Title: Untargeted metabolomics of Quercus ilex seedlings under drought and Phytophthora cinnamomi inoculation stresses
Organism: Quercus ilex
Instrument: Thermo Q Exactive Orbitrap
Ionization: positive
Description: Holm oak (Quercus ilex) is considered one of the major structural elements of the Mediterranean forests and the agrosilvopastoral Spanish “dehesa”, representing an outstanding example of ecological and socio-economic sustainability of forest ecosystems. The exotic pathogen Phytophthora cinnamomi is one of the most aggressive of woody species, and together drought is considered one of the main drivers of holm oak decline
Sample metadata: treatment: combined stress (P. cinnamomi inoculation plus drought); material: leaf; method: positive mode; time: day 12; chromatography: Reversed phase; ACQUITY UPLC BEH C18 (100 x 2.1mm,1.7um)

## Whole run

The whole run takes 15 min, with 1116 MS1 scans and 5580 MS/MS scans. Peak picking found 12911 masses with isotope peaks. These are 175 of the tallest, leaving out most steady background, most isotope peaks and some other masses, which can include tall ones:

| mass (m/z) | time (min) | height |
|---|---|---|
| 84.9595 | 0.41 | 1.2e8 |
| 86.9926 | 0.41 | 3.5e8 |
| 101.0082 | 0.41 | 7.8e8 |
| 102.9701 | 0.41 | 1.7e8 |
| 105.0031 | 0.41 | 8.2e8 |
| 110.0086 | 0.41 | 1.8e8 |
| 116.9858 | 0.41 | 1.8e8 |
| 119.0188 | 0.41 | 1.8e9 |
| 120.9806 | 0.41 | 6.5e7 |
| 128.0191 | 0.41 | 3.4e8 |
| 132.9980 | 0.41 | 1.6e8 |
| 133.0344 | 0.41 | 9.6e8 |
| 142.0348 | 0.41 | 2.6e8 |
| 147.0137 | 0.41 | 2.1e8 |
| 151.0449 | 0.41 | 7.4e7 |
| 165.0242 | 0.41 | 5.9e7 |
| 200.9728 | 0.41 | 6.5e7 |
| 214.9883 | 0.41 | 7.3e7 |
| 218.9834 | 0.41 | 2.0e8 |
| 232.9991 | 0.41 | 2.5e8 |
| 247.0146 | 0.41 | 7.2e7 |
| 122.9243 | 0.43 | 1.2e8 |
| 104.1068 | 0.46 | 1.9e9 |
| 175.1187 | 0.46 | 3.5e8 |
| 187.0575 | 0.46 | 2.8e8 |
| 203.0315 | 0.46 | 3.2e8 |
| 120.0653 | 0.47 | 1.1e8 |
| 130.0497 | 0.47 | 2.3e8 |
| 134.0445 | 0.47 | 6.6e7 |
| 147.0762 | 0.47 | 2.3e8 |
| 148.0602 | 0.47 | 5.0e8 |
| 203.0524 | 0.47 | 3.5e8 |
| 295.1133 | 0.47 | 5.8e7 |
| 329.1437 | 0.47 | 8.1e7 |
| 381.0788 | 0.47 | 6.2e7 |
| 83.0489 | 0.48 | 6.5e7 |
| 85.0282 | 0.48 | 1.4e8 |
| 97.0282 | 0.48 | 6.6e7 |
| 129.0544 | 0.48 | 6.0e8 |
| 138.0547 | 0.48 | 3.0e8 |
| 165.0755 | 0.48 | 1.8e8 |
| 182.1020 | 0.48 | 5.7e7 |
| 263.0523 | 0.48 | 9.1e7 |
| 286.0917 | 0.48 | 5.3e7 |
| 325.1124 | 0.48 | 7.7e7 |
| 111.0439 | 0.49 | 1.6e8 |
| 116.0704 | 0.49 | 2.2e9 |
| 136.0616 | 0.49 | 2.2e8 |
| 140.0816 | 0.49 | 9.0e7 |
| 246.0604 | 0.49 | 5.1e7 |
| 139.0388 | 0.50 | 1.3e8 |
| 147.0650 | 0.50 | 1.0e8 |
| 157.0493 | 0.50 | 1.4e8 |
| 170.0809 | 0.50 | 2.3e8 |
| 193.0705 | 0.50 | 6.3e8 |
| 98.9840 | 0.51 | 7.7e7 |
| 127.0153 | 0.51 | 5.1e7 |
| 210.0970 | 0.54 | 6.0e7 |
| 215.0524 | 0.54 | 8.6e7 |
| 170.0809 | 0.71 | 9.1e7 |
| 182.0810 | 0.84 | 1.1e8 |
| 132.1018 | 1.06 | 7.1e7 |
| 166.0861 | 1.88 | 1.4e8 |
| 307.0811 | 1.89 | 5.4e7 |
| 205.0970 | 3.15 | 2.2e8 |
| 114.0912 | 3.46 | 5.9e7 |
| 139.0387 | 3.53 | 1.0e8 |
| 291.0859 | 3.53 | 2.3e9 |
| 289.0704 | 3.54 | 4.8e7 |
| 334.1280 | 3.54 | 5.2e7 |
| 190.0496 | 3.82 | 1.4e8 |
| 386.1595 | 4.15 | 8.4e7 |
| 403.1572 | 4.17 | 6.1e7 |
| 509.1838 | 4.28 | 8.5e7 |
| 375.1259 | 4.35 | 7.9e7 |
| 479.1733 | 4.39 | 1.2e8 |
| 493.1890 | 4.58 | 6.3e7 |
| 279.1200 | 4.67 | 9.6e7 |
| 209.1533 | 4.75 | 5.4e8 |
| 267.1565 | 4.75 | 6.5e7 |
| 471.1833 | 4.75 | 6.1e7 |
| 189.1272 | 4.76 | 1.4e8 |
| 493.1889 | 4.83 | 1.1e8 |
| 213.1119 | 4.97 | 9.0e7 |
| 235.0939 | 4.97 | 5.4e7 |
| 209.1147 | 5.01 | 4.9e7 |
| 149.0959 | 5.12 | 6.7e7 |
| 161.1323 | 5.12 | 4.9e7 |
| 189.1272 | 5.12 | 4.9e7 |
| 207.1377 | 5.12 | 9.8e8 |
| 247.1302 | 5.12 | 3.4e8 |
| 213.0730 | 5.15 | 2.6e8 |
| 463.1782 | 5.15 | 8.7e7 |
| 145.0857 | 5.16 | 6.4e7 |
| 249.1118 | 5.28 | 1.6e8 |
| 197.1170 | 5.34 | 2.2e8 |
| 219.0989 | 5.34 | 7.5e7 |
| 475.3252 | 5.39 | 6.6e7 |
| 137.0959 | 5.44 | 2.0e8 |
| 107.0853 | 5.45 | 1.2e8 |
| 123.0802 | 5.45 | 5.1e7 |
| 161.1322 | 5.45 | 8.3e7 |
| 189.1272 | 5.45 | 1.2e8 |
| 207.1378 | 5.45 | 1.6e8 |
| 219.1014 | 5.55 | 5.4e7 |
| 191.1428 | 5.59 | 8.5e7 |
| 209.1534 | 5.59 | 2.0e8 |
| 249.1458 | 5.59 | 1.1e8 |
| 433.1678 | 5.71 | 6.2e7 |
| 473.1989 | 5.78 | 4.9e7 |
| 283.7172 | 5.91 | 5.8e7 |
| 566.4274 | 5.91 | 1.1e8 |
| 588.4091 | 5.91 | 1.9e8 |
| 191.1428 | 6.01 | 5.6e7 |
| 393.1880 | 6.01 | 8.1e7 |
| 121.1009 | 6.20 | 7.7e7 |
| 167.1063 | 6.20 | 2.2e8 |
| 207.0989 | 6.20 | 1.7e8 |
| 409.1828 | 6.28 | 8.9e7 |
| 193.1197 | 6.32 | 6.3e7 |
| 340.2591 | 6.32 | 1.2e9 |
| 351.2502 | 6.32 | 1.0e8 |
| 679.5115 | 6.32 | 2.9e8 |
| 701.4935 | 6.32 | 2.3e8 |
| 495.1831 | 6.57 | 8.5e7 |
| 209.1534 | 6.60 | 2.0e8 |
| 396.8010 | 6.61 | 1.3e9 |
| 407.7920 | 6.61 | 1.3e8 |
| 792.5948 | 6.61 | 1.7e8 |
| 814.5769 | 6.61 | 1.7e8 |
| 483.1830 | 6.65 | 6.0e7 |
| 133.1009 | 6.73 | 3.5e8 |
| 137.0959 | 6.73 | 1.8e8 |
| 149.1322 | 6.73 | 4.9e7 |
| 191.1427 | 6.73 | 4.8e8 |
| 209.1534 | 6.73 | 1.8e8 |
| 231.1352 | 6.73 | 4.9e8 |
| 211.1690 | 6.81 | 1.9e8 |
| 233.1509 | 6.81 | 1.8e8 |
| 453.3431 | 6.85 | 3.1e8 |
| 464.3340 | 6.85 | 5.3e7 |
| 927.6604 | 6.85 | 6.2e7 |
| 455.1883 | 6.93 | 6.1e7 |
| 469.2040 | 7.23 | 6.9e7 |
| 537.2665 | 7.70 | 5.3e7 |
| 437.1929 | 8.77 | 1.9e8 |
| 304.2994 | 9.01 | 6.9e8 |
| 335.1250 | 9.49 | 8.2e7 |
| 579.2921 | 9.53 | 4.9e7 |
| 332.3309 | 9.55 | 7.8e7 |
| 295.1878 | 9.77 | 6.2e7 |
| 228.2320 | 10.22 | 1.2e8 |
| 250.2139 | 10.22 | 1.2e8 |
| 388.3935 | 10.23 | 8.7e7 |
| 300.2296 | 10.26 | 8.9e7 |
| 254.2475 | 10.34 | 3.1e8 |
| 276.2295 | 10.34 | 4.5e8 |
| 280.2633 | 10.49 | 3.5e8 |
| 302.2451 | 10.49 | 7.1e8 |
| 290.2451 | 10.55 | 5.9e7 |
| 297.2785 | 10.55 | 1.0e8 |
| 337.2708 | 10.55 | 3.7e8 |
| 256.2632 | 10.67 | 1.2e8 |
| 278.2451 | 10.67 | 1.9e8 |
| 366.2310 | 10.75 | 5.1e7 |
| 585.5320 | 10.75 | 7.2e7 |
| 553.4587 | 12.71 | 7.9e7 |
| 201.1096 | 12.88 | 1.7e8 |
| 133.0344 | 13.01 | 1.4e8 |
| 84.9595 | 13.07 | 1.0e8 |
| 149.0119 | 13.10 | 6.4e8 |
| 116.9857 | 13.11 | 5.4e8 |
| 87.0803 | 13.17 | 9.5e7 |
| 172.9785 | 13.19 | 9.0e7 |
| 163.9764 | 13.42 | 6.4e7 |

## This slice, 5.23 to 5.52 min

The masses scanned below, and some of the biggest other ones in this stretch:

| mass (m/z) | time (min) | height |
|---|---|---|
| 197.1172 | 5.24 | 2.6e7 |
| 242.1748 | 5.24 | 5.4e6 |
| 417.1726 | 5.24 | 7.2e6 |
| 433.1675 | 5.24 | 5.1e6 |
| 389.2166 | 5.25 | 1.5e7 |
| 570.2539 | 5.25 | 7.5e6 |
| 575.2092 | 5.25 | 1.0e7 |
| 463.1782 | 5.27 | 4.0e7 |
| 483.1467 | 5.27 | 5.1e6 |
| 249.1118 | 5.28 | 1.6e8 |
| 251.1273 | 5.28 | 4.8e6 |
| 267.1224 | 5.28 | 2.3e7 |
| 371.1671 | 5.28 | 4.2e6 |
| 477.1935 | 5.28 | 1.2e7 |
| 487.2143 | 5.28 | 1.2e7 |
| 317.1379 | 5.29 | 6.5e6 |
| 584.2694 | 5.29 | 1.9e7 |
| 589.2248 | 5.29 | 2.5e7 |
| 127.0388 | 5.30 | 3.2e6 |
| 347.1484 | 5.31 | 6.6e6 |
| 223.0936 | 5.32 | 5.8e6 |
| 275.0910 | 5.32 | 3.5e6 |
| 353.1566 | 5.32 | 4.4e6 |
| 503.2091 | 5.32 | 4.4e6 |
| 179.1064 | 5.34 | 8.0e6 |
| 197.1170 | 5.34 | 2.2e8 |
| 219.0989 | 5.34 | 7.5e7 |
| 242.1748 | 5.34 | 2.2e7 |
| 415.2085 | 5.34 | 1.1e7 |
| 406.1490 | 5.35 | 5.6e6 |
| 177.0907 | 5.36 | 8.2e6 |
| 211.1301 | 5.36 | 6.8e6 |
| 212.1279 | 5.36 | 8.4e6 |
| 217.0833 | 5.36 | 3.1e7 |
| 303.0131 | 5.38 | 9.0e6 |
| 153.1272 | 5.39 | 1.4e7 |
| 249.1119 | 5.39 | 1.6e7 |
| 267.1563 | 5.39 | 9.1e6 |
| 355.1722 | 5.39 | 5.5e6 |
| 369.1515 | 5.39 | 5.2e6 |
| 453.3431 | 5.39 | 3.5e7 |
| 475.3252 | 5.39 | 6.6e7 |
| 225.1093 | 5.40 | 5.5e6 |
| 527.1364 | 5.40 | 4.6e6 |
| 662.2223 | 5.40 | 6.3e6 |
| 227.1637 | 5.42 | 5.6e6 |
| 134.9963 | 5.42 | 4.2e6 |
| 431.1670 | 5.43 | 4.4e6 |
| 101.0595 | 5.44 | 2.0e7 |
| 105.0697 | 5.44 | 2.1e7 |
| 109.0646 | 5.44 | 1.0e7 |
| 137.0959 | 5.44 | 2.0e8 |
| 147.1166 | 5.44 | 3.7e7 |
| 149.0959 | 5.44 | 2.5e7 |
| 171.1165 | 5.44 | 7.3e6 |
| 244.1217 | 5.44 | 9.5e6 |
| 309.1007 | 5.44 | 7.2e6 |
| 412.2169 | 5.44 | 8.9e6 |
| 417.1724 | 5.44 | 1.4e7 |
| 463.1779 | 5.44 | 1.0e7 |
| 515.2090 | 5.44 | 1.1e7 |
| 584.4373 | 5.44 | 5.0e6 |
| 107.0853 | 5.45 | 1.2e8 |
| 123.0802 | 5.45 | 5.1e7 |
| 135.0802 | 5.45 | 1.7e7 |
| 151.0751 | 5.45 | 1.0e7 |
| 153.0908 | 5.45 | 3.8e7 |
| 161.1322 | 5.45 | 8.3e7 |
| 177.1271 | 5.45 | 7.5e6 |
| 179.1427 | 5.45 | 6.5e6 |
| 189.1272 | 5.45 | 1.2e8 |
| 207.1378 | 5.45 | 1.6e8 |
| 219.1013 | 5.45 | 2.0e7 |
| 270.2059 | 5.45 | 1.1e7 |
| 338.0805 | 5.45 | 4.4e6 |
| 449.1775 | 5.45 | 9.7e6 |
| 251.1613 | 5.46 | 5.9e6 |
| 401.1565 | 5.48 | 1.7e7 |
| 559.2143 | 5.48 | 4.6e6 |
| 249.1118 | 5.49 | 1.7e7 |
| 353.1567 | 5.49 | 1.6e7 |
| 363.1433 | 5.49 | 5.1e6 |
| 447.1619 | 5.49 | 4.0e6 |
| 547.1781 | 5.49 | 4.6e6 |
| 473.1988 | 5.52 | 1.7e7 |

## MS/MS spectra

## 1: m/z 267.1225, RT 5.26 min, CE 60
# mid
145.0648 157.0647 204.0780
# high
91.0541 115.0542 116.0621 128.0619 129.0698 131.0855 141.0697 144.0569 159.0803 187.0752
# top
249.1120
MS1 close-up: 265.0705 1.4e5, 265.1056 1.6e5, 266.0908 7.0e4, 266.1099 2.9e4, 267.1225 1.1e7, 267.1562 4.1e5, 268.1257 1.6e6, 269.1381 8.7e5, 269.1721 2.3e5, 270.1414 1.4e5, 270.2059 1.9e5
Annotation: The ion is C14H19O5+. Estimated probability 1.00.
Fragment ions:
249.1120: C14H17O4+ loss of H2O
204.0780: C12H12O3+•
187.0752: C12H11O2+
159.0803: C11H11O+ loss of C3H8O4
157.0647: C11H9O+
145.0648: C10H9O+ loss of C4H10O4
144.0569: C10H8O+•
141.0697: C11H9+
131.0855: C10H11+ loss of C4H8O5
129.0698: C10H9+ loss of C4H10O5
128.0619: C10H8+•
116.0621: C9H8+•
115.0542: C9H7+ loss of C5H12O5
91.0541: C7H7+ loss of C7H12O5

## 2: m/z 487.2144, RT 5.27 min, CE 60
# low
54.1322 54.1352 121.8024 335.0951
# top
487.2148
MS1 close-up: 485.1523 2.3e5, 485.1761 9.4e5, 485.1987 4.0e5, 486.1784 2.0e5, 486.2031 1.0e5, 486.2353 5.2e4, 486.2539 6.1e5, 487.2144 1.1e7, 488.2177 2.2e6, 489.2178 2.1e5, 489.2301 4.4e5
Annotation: The ion is C21H36NaO11+. A better scan would help confirm this.

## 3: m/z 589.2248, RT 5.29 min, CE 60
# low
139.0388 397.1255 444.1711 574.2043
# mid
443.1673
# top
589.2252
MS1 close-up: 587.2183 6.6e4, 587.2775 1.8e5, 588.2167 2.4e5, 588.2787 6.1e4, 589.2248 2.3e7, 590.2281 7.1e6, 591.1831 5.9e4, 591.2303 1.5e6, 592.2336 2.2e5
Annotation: [M+Na]+ of C28H38O12; a weak lead is COc1cc(C2c3c(cc(OC)c(O)c3OC)CC(CO)C2COC2OC(C)C(O)C(O)C2O)cc(OC)c1O or something close to it. Estimated probability 0.51.
Fragment ions:
589.2252: C28H38NaO12+ (precursor)
443.1673: C22H28NaO8+ loss of C6H10O4
397.1255: C20H22NaO7+ loss of C8H16O5
139.0388: C7H7O3+
Structure candidates for C28H38O12 [M+Na]+, most likely first:
COc1cc(C2c3c(cc(OC)c(O)c3OC)CC(CO)C2COC2OC(C)C(O)C(O)C2O)cc(OC)c1O 12%
COc1cc(C2c3c(cc(OC)c(O)c3OC)CC(COC3OC(C)C(O)C(O)C3O)C2CO)cc(OC)c1O 4%
other 84%

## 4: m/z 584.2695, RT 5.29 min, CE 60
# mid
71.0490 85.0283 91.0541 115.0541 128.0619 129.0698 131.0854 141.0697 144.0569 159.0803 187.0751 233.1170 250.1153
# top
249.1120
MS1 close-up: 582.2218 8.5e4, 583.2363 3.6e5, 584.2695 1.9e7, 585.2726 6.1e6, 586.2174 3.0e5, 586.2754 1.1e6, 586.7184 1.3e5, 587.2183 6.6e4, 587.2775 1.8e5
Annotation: Elutes with scan 3, and together they fit one molecule, C28H38O12, as [M+Na]+ there and [M+NH4]+ here. [M+NH4]+ of C28H38O12; a weak lead is COc1cc(C2c3c(cc(OC)c(O)c3OC)CC(CO)C2COC2OC(C)C(O)C(O)C2O)cc(OC)c1O or something close to it. Estimated probability 0.52.
Fragment ions:
249.1120: C14H17O4+
233.1170: C14H17O3+
187.0751: C12H11O2+
159.0803: C11H11O+
141.0697: C11H9+
131.0854: C10H11+
129.0698: C10H9+
128.0619: C10H8+•
115.0541: C9H7+
91.0541: C7H7+
85.0283: C4H5O2+
71.0490: C4H7O+
Structure candidates for C28H38O12 [M+NH4]+, most likely first:
COc1cc(C2c3c(cc(OC)c(O)c3OC)CC(CO)C2COC2OC(C)C(O)C(O)C2O)cc(OC)c1O 14%
COc1cc(C2c3c(cc(OC)c(O)c3OC)CC(COC3OC(C)C(O)C(O)C3O)C2CO)cc(OC)c1O 10%
other 76%

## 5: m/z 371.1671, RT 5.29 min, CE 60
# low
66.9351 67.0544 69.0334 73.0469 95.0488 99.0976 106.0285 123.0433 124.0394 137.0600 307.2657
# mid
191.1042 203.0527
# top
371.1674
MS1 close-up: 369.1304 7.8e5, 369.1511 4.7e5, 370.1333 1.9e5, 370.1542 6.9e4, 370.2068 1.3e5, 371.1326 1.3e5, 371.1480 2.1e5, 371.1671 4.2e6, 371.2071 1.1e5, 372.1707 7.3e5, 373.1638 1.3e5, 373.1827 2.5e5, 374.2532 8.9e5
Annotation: Likely formula C16H28O8 ([M+Na]+, ion C16H28NaO8+). Estimated probability 0.93.
Fragment ions:
371.1674: C16H28NaO8+ (precursor)
203.0527: C6H12NaO6+ loss of C10H16O2
191.1042: C10H16NaO2+ loss of C6H12O6
137.0600: C8H9O2+
123.0433: C7H7O2+
95.0488: C6H7O+
69.0334: C4H5O+
67.0544: C5H7+

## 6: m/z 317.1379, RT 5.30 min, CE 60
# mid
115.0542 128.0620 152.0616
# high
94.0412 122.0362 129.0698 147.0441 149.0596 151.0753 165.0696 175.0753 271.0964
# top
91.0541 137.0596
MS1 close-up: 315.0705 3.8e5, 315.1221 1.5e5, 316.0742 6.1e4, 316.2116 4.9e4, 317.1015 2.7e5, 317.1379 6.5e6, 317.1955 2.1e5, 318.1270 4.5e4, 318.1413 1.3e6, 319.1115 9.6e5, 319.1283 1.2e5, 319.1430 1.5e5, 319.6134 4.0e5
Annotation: Likely formula C18H20O5 ([M+H]+, ion C18H21O5+). Estimated probability 0.95.
Fragment ions:
271.0964: C16H15O4+ loss of C2H6O
175.0753: C11H11O2+ loss of C7H10O3
165.0696: C13H9+ loss of C5H12O5
152.0616: C12H8+•
151.0753: C9H11O2+ loss of C9H10O3
149.0596: C9H9O2+ loss of C9H12O3
147.0441: C9H7O2+ loss of C9H14O3
137.0596: C8H9O2+ loss of C10H12O3
129.0698: C10H9+ loss of C8H12O5
128.0620: C10H8+•
122.0362: C7H6O2+•
115.0542: C9H7+
94.0412: C6H6O+•
91.0541: C7H7+

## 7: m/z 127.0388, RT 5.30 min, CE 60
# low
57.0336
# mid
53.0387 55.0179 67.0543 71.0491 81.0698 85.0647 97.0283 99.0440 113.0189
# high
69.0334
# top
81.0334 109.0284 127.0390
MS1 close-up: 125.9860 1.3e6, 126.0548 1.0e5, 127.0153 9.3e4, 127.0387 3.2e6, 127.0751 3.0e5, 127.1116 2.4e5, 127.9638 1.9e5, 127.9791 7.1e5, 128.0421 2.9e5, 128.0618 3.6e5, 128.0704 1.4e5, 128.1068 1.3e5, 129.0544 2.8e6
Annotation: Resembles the [M+H-H2O]+ spectrum of 3,4-dihydroxyphenylglycol (OCC(O)c1ccc(O)c(O)c1, m/z 153.0546); the precursor differs by -C2H2. Ion formula C6H7O3+. The scaffold is a hypothesis.
Fragment ions:
127.0390: C6H7O3+ (precursor)
109.0284: C6H5O2+ loss of H2O
99.0440: C5H7O2+ loss of CO
97.0283: C5H5O2+ loss of CH2O
81.0334: C5H5O+ loss of CH2O2
71.0491: C4H7O+ loss of C2O2
69.0334: C4H5O+ loss of C2H2O2
57.0336: C3H5O+ loss of C3H2O2
53.0387: C4H5+ loss of C2H2O3

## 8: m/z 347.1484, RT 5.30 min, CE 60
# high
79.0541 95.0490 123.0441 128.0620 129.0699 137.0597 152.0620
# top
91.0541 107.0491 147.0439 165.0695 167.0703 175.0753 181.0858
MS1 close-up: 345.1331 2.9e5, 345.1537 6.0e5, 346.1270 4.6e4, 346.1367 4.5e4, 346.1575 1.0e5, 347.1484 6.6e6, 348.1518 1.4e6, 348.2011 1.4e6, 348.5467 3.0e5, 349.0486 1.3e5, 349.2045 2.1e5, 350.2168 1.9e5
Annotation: Likely formula C19H22O6 ([M+H]+, ion C19H23O6+). Estimated probability 0.96.
Fragment ions:
181.0858: C10H13O3+ loss of C9H10O3
175.0753: C11H11O2+ loss of C8H12O4
167.0703: C9H11O3+ loss of C10H12O3
165.0695: C13H9+ loss of C6H14O6
152.0620: C12H8+•
147.0439: C9H7O2+
137.0597: C8H9O2+
129.0699: C10H9+
128.0620: C10H8+•
123.0441: C7H7O2+
107.0491: C7H7O+
95.0490: C6H7O+
91.0541: C7H7+
79.0541: C6H7+
Structure candidates for C19H22O6 [M+H]+, most likely first:
Cedrusin, COc1cc(C2Oc3c(O)cc(CCCO)cc3C2CO)ccc1O 14%
COc1cc(C2Oc3cc(CCCO)ccc3OC2CO)ccc1O 10%
other 76%

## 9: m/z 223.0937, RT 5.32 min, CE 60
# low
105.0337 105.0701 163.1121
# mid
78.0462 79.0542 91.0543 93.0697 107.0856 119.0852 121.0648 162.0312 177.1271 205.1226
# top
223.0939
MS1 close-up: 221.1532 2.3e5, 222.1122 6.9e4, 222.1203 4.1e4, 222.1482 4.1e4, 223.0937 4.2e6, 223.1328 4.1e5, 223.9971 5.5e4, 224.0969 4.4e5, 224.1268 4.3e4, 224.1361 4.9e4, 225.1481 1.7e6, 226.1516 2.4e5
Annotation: Likely formula C10H16O4 ([M+Na]+, ion C10H16NaO4+). A better scan would help confirm this. Estimated probability 0.77.
Fragment ions:
223.0939: C10H16NaO4+ (precursor)
121.0648: C8H9O+
119.0852: C9H11+
107.0856: C8H11+ loss of C2H5NaO4
105.0701: C8H9+
105.0337: C7H5O+
93.0697: C7H9+ loss of C3H7NaO4
91.0543: C7H7+
79.0542: C6H7+ loss of C4H9NaO4
78.0462: C6H6+•

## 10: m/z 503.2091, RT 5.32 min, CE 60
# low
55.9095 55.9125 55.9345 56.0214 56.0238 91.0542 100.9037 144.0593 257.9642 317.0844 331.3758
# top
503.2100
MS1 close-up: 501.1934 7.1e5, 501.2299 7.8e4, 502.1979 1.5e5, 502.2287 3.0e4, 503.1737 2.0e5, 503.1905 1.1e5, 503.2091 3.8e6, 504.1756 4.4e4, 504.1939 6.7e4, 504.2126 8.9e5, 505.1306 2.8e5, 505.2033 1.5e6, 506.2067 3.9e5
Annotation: The ion is C21H36NaO12+. A better scan would help confirm this.

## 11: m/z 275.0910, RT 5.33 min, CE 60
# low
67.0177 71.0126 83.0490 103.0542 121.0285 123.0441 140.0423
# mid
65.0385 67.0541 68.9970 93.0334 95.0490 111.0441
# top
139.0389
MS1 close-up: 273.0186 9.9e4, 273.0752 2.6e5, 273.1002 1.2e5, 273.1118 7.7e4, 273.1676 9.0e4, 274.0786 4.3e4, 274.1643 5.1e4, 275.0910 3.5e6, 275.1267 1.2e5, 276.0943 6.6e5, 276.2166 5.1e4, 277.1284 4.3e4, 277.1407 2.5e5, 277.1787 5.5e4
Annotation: Likely formula C15H14O5 ([M+H]+, ion C15H15O5+). Estimated probability 0.98.
Fragment ions:
139.0389: C7H7O3+ loss of C8H8O2
111.0441: C6H7O2+ loss of C9H8O3
95.0490: C6H7O+ loss of C9H8O4
93.0334: C6H5O+ loss of C9H10O4
68.9970: C3HO2+
67.0541: C5H7+
65.0385: C5H5+

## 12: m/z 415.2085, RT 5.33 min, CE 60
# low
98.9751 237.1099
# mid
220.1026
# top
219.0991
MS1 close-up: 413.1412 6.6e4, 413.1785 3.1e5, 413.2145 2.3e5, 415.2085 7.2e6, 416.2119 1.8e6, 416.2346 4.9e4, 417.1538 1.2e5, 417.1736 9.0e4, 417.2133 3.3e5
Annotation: The ion is C22H32NaO6+. Estimated probability 0.98.
Fragment ions:
219.0991: C11H16NaO3+ loss of C11H16O3

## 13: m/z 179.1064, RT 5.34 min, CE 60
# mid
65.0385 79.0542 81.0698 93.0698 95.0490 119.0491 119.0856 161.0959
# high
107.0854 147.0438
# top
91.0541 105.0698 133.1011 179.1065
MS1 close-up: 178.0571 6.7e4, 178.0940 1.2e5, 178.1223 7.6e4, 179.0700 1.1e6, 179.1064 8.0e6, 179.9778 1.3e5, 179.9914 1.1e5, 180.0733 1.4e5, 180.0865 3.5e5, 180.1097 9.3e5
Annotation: The ion is C11H15O2+. Estimated probability 1.00.
Fragment ions:
179.1065: C11H15O2+ (precursor)
161.0959: C11H13O+ loss of H2O
133.1011: C10H13+ loss of CH2O2
119.0856: C9H11+ loss of C2H4O2
119.0491: C8H7O+ loss of C3H8O
107.0854: C8H11+ loss of C3H4O2
105.0698: C8H9+ loss of C3H6O2
95.0490: C6H7O+ loss of C5H8O
93.0698: C7H9+ loss of C4H6O2
91.0541: C7H7+ loss of C4H8O2
81.0698: C6H9+ loss of C5H6O2
79.0542: C6H7+ loss of C5H8O2
65.0385: C5H5+ loss of C6H10O2

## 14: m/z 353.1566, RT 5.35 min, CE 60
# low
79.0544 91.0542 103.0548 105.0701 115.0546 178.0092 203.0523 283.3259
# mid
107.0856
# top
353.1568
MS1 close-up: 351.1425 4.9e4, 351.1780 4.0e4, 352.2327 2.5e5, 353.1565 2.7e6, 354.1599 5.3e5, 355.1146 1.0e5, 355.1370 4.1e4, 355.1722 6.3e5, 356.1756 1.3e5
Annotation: The ion is C16H26NaO7+. This ion alone may not settle the call. Estimated probability 0.97.
Fragment ions:
353.1568: C16H26NaO7+ (precursor)
203.0523: C6H12NaO6+ loss of C10H14O
115.0546: C9H7+
107.0856: C8H11+
105.0701: C8H9+
103.0548: C8H7+
91.0542: C7H7+
79.0544: C6H7+

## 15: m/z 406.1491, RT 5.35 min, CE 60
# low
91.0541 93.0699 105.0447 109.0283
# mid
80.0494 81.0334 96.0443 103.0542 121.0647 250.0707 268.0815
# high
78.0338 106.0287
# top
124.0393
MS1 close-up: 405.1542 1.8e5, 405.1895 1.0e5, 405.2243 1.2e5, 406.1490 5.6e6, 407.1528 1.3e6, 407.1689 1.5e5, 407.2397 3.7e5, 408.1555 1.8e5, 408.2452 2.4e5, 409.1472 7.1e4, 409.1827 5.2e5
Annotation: The ion is C20H24NO8+. Estimated probability 0.96.
Fragment ions:
268.0815: C12H14NO6+ loss of C8H10O2
250.0707: C12H12NO5+ loss of C8H12O3
124.0393: C6H6NO2+
121.0647: C8H9O+
109.0283: C6H5O2+
106.0287: C6H4NO+
103.0542: C8H7+
96.0443: C5H6NO+
91.0541: C7H7+
81.0334: C5H5O+
80.0494: C5H6N+
78.0338: C5H4N+

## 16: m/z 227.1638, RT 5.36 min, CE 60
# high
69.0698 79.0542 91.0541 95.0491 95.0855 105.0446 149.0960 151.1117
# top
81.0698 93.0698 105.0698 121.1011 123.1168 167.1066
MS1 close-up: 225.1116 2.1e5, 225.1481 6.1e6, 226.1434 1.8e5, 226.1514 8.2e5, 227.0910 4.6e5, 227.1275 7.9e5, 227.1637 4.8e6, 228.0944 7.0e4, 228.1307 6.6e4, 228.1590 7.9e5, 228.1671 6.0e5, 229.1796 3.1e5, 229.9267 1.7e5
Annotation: Likely formula C13H22O3 ([M+H]+, ion C13H23O3+). Estimated probability 0.91.
Fragment ions:
167.1066: C10H15O2+ loss of C3H8O
151.1117: C10H15O+ loss of C3H8O2
149.0960: C10H13O+
123.1168: C9H15+ loss of C4H8O3
121.1011: C9H13+ loss of C4H10O3
105.0698: C8H9+
95.0855: C7H11+ loss of C6H12O3
95.0491: C6H7O+ loss of C7H16O2
93.0698: C7H9+ loss of C6H14O3
91.0541: C7H7+
81.0698: C6H9+ loss of C7H14O3
79.0542: C6H7+ loss of C7H16O3
69.0698: C5H9+ loss of C8H14O3

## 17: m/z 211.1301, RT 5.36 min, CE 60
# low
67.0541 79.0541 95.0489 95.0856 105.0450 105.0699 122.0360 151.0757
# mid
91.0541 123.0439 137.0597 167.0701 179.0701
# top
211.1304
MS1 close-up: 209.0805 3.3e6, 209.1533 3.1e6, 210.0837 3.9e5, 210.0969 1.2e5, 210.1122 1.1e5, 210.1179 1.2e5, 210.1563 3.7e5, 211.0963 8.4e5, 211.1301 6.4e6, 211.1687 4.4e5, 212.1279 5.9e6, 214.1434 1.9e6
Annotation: Tentative composition C10H20NaO3+.

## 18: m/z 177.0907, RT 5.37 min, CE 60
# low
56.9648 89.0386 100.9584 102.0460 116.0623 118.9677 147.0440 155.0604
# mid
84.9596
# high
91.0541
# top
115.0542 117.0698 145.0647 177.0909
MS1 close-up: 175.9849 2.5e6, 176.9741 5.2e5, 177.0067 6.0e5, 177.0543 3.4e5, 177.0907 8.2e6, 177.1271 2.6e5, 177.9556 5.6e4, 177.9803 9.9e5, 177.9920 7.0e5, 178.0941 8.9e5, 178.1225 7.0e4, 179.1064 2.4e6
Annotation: The ion is C11H13O2+. Estimated probability 1.00.
Fragment ions:
177.0909: C11H13O2+ (precursor)
145.0647: C10H9O+ loss of CH4O
117.0698: C9H9+ loss of C2H4O2
115.0542: C9H7+ loss of C2H6O2
91.0541: C7H7+ loss of C4H6O2

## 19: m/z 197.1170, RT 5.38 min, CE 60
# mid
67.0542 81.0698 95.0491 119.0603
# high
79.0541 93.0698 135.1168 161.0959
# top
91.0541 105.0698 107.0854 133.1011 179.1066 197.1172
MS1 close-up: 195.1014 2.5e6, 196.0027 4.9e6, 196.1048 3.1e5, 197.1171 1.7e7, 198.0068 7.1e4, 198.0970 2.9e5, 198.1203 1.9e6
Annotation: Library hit: Loliolide; C11H16O3; [M+H]+; CC1(C)CC(O)CC2(C)OC(=O)C=C12.
Fragment ions:
197.1172: C11H17O3+ (precursor)
179.1066: C11H15O2+ loss of H2O
161.0959: C11H13O+ loss of 2 H2O
135.1168: C10H15+ loss of CH2O3
133.1011: C10H13+ loss of CH2O2 + H2O
107.0854: C8H11+ loss of C3H6O3
105.0698: C8H9+ loss of C3H8O3
95.0491: C6H7O+ loss of C5H10O2
93.0698: C7H9+ loss of C4H8O3
91.0541: C7H7+ loss of C4H10O3
81.0698: C6H9+ loss of C5H8O3
79.0541: C6H7+ loss of C5H10O3

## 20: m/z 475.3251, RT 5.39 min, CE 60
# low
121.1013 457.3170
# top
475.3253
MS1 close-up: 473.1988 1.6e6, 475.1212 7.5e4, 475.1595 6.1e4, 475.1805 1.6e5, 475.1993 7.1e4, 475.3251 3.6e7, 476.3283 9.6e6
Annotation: The ion is C24H44N4NaO4+. This ion alone may not settle the call.

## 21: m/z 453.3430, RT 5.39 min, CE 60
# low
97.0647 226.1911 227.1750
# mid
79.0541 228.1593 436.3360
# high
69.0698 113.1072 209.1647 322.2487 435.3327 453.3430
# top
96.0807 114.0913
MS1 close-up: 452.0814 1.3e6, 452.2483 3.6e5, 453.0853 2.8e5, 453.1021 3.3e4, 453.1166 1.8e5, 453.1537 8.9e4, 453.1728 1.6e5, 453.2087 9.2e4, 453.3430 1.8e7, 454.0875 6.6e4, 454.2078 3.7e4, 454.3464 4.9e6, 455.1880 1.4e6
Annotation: [M+H]+ of C24H44N4O4, probably O=C1CCCCCNC(=O)CCCCCNC(=O)CCCCCNC(=O)CCCCCN1. Estimated probability 0.77.
Fragment ions:
453.3430: C24H45N4O4+ (precursor)
435.3327: C24H43N4O3+ loss of H2O
322.2487: C18H32N3O2+ loss of C6H13NO2
228.1593: C12H22NO3+
227.1750: C12H23N2O2+
226.1911: C12H24N3O+
209.1647: C12H21N2O+
114.0913: C6H12NO+
113.1072: C6H13N2+
96.0807: C6H10N+
79.0541: C6H7+
69.0698: C5H9+
Structure candidates for C24H44N4O4 [M+H]+, most likely first:
O=C1CCCCCNC(=O)CCCCCNC(=O)CCCCCNC(=O)CCCCCN1 77%
other 23%

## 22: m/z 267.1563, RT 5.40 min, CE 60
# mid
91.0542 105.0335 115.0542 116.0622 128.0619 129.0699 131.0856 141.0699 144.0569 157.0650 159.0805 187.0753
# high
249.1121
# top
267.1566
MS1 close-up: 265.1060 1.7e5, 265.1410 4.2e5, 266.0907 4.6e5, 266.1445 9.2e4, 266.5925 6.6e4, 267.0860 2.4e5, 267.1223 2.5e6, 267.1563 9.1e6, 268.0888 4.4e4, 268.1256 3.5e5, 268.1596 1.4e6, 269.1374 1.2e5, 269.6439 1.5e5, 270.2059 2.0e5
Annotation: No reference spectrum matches. No formula scored well.

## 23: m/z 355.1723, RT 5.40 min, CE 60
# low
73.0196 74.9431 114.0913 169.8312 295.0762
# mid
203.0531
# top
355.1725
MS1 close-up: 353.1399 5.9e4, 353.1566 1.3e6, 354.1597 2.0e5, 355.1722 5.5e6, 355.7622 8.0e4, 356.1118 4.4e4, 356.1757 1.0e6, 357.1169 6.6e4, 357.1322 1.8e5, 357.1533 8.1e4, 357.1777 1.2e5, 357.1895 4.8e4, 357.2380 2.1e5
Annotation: Likely formula C16H28O7 ([M+Na]+, ion C16H28NaO7+). A better scan would help confirm this. Estimated probability 0.88.
Fragment ions:
355.1725: C16H28NaO7+ (precursor)
203.0531: C6H12NaO6+ loss of C10H16O
Structure candidates for C16H28O7 [M+Na]+, most likely first:
2,6-Fenchanediol 2-O-b-glucoside, CC1(C)C2CC(O)C(C)(C2)C1OC1OC(CO)C(O)C(O)C1O 9%
CC1(C)C2CC(OC3OC(CO)C(O)C(O)C3O)C1(C)CC2O 6%
CC1(C)C2CC(O)C1(C)CC2OC1OC(CO)C(O)C(O)C1O 5%
CC1(C)C2CC(O)C1(C)C(OC1OC(CO)C(O)C(O)C1O)C2 3%
other 77%

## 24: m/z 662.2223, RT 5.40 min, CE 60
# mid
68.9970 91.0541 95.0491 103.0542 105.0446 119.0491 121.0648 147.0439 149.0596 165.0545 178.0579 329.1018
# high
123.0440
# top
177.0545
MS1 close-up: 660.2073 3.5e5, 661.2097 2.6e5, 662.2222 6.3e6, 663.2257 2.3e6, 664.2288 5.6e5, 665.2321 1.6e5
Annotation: Tentative composition C35H36NO12+. Estimated probability 0.66.
Fragment ions:
329.1018: C18H17O6+
177.0545: C10H9O3+
165.0545: C9H9O3+
149.0596: C9H9O2+
147.0439: C9H7O2+
123.0440: C7H7O2+
121.0648: C8H9O+
119.0491: C8H7O+
103.0542: C8H7+
95.0491: C6H7O+
91.0541: C7H7+
68.9970: C3HO2+

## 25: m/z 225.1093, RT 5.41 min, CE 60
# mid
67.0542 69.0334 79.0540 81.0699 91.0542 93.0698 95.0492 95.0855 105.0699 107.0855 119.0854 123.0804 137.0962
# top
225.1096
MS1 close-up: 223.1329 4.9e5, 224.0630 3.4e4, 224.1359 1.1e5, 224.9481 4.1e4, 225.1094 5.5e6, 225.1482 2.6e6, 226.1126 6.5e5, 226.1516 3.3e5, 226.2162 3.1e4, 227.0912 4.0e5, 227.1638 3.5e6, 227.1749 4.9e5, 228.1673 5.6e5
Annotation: Likely formula C10H18O4 ([M+Na]+, ion C10H18NaO4+). A better scan would help confirm this. Estimated probability 0.88.
Fragment ions:
225.1096: C10H18NaO4+ (precursor)
137.0962: C9H13O+
123.0804: C8H11O+
119.0854: C9H11+
107.0855: C8H11+
105.0699: C8H9+
95.0855: C7H11+ loss of C3H7NaO4
95.0492: C6H7O+
93.0698: C7H9+
91.0542: C7H7+
81.0699: C6H9+ loss of C4H9NaO4
79.0540: C6H7+
69.0334: C4H5O+ loss of C6H13NaO3
67.0542: C5H7+ loss of C5H11NaO4

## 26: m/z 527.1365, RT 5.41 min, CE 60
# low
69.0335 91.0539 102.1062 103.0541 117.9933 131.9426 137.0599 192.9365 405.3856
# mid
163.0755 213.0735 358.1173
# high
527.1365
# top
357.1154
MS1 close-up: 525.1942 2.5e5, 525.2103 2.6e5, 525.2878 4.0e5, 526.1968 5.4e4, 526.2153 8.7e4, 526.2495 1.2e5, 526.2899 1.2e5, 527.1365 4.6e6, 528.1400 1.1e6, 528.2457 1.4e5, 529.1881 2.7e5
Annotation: Tentative composition C21H28NaO14+. Estimated probability 0.75.
Fragment ions:
527.1365: C21H28NaO14+ (precursor)
357.1154: C14H22NaO9+ loss of C7H6O5
213.0735: C8H14NaO5+
163.0755: C10H11O2+

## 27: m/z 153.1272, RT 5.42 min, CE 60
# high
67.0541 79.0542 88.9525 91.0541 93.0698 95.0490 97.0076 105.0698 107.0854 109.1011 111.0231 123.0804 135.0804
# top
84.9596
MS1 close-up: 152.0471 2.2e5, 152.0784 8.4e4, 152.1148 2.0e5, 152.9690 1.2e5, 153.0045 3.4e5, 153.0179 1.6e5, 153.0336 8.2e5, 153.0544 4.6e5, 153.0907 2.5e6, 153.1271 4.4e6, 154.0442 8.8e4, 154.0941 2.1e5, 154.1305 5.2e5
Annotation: Likely formula C10H16O ([M+H]+, ion C10H17O+). Estimated probability 0.76. The spectrum may be mixed.
Fragment ions:
123.0804: C8H11O+ loss of C2H6
109.1011: C8H13+ loss of C2H4O
107.0854: C8H11+ loss of C2H6O
105.0698: C8H9+
95.0490: C6H7O+ loss of C4H10
93.0698: C7H9+ loss of C3H8O
91.0541: C7H7+
79.0542: C6H7+ loss of C4H10O
67.0541: C5H7+ loss of C5H10O
Structure candidates for C10H16O [M+H]+, most likely first:
Pulegone, CC(C)=C1CCC(C)CC1=O 8%
Fenchone, CC12CCC(C1)C(C)(C)C2=O 6%
Pinocarveol, C=C1C(O)CC2CC1C2(C)C 5%
other 81%

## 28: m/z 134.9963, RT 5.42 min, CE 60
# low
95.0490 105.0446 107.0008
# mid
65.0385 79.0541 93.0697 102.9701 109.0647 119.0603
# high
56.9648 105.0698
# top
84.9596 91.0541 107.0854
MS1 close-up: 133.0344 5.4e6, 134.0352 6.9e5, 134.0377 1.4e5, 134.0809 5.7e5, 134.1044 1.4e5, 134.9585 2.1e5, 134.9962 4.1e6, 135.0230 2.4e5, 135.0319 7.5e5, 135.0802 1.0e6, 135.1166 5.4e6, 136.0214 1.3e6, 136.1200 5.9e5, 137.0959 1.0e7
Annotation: Probably not a sample metabolite as such: calcium adduct ion, CaC2H7O4+. A better scan would help confirm this. Estimated probability 0.76. The spectrum may be mixed.

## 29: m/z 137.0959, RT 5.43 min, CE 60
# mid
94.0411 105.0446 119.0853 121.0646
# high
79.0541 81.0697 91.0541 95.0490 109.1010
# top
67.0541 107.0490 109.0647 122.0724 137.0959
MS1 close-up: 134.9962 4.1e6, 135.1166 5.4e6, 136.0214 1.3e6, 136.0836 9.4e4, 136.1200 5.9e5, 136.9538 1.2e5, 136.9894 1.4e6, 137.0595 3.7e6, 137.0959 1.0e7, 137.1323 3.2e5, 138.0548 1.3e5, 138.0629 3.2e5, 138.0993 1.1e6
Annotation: The ion is C9H13O+. Estimated probability 1.00.
Fragment ions:
137.0959: C9H13O+ (precursor)
122.0724: C8H10O+•
121.0646: C8H9O+ loss of CH4
119.0853: C9H11+ loss of H2O
109.1010: C8H13+ loss of CO
109.0647: C7H9O+ loss of C2H4
107.0490: C7H7O+ loss of C2H6
95.0490: C6H7O+ loss of C3H6
94.0411: C6H6O+•
91.0541: C7H7+ loss of C2H6O
81.0697: C6H9+ loss of C3H4O
79.0541: C6H7+ loss of C3H6O
67.0541: C5H7+ loss of C4H6O

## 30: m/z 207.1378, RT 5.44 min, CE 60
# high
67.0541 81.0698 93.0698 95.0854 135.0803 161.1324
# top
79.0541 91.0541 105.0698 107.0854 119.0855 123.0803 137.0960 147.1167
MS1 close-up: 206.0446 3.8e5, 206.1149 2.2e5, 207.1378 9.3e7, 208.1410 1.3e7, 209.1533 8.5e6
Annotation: The ion is C13H19O2+. This ion alone may not settle the call. Estimated probability 0.98.
Fragment ions:
161.1324: C12H17+ loss of CH2O2
147.1167: C11H15+ loss of C2H4O2
137.0960: C9H13O+ loss of C4H6O
135.0803: C9H11O+ loss of C4H8O
123.0803: C8H11O+ loss of C5H8O
119.0855: C9H11+ loss of C4H8O2
107.0854: C8H11+ loss of C5H8O2
105.0698: C8H9+ loss of C5H10O2
95.0854: C7H11+ loss of C6H8O2
93.0698: C7H9+ loss of C6H10O2
91.0541: C7H7+ loss of C6H12O2
81.0698: C6H9+ loss of C7H10O2
79.0541: C6H7+ loss of C7H12O2
67.0541: C5H7+ loss of C8H12O2

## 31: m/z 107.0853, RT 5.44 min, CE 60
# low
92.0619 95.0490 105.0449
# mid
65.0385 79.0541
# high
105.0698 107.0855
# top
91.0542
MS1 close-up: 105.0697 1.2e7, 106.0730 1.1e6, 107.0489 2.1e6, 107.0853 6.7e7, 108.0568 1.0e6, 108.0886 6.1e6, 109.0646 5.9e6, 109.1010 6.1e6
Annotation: Elutes with scan 30, which has this ion among its fragments, so it may be a piece broken off in the ion source. Without that clue: The ion is C8H11+. Estimated probability 1.00.
Fragment ions:
107.0855: C8H11+ (precursor)
91.0542: C7H7+ loss of CH4
79.0541: C6H7+ loss of C2H4
65.0385: C5H5+ loss of C3H6

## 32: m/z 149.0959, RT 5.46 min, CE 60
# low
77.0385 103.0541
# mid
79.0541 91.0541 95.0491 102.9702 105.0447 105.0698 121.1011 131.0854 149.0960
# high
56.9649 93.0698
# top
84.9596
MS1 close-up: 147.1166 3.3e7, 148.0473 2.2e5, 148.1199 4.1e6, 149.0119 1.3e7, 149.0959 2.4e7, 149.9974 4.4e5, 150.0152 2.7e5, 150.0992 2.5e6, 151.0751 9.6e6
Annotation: The ion is C10H13O+. Much of the strong signal is not assigned to this ion.

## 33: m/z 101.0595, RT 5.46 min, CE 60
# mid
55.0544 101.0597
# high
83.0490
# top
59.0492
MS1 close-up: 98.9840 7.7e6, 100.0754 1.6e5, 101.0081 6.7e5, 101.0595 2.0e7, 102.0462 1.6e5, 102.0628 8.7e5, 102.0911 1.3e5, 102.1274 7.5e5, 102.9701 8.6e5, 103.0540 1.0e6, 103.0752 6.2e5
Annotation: The ion is C5H9O2+. Estimated probability 1.00.
Fragment ions:
101.0597: C5H9O2+ (precursor)
83.0490: C5H7O+ loss of H2O
59.0492: C3H7O+ loss of C2H2O
55.0544: C4H7+ loss of CH2O2

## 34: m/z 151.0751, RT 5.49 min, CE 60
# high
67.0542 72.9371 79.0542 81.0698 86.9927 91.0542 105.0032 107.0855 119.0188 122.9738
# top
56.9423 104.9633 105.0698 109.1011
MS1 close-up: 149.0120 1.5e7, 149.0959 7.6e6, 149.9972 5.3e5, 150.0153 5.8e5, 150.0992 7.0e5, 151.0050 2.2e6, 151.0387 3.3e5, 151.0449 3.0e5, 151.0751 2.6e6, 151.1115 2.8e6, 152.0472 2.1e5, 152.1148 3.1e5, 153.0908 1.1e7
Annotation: Tentative composition C9H11O2+. This spectrum alone may not be enough to confirm it. Much of the strong signal is not assigned to this ion. The spectrum may be mixed.

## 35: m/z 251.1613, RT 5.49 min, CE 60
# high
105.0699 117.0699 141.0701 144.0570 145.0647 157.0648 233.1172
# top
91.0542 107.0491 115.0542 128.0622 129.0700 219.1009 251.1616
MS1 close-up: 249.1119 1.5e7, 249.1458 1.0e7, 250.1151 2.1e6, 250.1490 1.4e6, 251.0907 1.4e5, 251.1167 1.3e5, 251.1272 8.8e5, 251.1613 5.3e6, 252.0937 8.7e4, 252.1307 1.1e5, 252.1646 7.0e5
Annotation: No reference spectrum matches. No formula scored well.

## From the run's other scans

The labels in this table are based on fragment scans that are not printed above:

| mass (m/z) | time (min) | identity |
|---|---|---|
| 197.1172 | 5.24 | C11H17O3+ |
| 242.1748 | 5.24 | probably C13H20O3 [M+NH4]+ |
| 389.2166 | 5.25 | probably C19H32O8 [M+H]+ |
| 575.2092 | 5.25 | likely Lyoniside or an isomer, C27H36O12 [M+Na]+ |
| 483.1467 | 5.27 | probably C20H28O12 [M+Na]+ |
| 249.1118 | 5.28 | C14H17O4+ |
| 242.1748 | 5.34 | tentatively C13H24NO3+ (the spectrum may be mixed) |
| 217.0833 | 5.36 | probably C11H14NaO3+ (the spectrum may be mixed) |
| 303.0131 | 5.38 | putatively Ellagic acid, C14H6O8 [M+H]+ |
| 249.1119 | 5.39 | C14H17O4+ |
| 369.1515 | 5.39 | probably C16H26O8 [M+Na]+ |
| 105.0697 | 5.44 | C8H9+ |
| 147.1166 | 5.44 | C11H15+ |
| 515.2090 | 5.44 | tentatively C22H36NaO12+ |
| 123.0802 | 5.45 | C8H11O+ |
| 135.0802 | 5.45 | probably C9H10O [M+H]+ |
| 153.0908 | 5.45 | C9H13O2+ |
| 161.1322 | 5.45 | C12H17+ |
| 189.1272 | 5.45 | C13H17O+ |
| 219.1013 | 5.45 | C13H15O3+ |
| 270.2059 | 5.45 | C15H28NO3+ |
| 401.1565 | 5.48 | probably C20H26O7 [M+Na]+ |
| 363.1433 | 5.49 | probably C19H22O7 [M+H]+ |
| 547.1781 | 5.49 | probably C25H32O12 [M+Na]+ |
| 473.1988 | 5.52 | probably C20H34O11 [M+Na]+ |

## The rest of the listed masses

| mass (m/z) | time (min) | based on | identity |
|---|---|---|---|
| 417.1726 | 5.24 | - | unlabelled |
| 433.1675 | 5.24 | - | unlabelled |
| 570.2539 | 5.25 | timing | probably [M+NH4]+ of the molecule that gives 575.2092 (likely Lyoniside or an isomer) |
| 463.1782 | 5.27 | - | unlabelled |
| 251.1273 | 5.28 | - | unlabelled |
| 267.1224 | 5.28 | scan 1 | C14H19O5+ |
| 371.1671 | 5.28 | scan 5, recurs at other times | probably C16H28O8 [M+Na]+ (perhaps background, or a peak's tail) |
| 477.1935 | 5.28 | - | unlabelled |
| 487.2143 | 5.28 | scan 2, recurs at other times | probably C21H36NaO11+ (perhaps background, or a peak's tail) |
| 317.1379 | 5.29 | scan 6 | probably C18H20O5 [M+H]+ |
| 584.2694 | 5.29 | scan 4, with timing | probably [M+NH4]+ of the molecule that gives 589.2248 (C28H38O12) |
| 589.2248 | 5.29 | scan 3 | tentatively COc1cc(C2c3c(cc(OC)c(O)c3OC)CC(CO)C2COC2OC(C)C(O)C(O)C2O)cc(OC)c1O or an isomer, C28H38O12 [M+Na]+ |
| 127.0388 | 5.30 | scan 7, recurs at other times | C6H7O3+ (perhaps background, or a peak's tail) |
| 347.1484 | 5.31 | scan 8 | probably C19H22O6 [M+H]+ |
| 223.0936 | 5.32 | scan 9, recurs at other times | probably C10H16O4 [M+Na]+ (perhaps background, or a peak's tail) |
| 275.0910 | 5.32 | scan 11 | probably C15H14O5 [M+H]+ |
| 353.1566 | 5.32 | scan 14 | probably C16H26NaO7+ |
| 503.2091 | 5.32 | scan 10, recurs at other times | probably C21H36NaO12+ (perhaps background, or a peak's tail) |
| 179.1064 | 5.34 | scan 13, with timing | probably [M+H-H2O]+ of the molecule that gives 197.1170 (putatively Loliolide) |
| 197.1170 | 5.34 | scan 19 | putatively Loliolide, C11H16O3 [M+H]+ |
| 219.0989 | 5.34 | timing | probably [M+Na]+ of the molecule that gives 197.1170 (putatively Loliolide) |
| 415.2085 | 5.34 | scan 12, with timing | probably [2M+Na]+ of the molecule that gives 197.1170 (putatively Loliolide) |
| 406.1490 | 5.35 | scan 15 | C20H24NO8+ |
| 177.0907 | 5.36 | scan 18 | C11H13O2+ |
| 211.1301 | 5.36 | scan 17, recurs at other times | tentatively C10H20NaO3+ (perhaps background, or a peak's tail) |
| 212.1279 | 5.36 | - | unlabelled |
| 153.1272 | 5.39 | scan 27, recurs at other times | probably C10H16O [M+H]+ (the spectrum may be mixed) (perhaps background, or a peak's tail) |
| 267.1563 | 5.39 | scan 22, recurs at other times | unlabelled (perhaps background, or a peak's tail) |
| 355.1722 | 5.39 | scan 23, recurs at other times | probably C16H28O7 [M+Na]+ (perhaps background, or a peak's tail) |
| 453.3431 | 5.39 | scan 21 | likely O=C1CCCCCNC(=O)CCCCCNC(=O)CCCCCNC(=O)CCCCCN1, C24H44N4O4 [M+H]+, usually a lab contaminant |
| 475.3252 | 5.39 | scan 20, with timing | probably [M+Na]+ of the molecule that gives 453.3431 (likely O=C1CCCCCNC(=O)CCCCCNC(=O)CCCCCNC(=O)CCCCCN1), usually a lab contaminant |
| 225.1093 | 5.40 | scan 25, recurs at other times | probably C10H18O4 [M+Na]+ (perhaps background, or a peak's tail) |
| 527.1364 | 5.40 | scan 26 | tentatively C21H28NaO14+ |
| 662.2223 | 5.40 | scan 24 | tentatively C35H36NO12+ |
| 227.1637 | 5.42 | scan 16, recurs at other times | probably C13H22O3 [M+H]+ (perhaps background, or a peak's tail) |
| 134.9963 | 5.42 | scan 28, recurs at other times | probably a calcium adduct ion (perhaps background, or a peak's tail) |
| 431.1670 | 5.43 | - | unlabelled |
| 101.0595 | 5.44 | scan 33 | C5H9O2+ |
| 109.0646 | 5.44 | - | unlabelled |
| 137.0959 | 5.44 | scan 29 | C9H13O+ |
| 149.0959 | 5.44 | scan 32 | probably C10H13O+ (the spectrum may be mixed) |
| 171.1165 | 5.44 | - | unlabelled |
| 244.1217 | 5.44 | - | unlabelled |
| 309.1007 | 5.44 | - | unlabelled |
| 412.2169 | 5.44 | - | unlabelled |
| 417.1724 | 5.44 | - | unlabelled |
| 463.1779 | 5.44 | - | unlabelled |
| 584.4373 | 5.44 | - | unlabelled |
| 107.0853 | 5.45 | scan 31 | C8H11+ |
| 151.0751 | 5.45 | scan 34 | tentatively C9H11O2+ (the spectrum may be mixed) |
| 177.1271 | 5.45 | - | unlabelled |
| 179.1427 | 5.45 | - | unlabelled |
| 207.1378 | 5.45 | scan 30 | probably C13H19O2+ |
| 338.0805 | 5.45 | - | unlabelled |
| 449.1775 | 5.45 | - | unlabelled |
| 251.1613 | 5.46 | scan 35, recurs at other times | unlabelled (perhaps background, or a peak's tail) |
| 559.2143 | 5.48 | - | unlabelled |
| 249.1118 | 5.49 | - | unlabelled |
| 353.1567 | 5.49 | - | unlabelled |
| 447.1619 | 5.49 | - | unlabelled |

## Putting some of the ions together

- At 5.25 min, 2 masses probably come from one molecule, likely Lyoniside or an isomer (C27H36O12): 575.2092 [M+Na]+ and 570.2539 [M+NH4]+.
- At 5.29 min, 2 masses probably come from one molecule, tentatively COc1cc(C2c3c(cc(OC)c(O)c3OC)CC(CO)C2COC2OC(C)C(O)C(O)C2O)cc(OC)c1O or an isomer (C28H38O12): 589.2248 [M+Na]+ and 584.2694 [M+NH4]+.
- At 5.34 min, 4 masses probably come from one molecule, putatively Loliolide (C11H16O3): 197.1170 [M+H]+, 219.0989 [M+Na]+, 179.1064 [M+H-H2O]+ and 415.2085 [2M+Na]+.
- At 5.39 min, 2 masses probably come from one molecule, likely O=C1CCCCCNC(=O)CCCCCNC(=O)CCCCCNC(=O)CCCCCN1 (C24H44N4O4), usually a lab contaminant: 453.3431 [M+H]+ and 475.3252 [M+Na]+.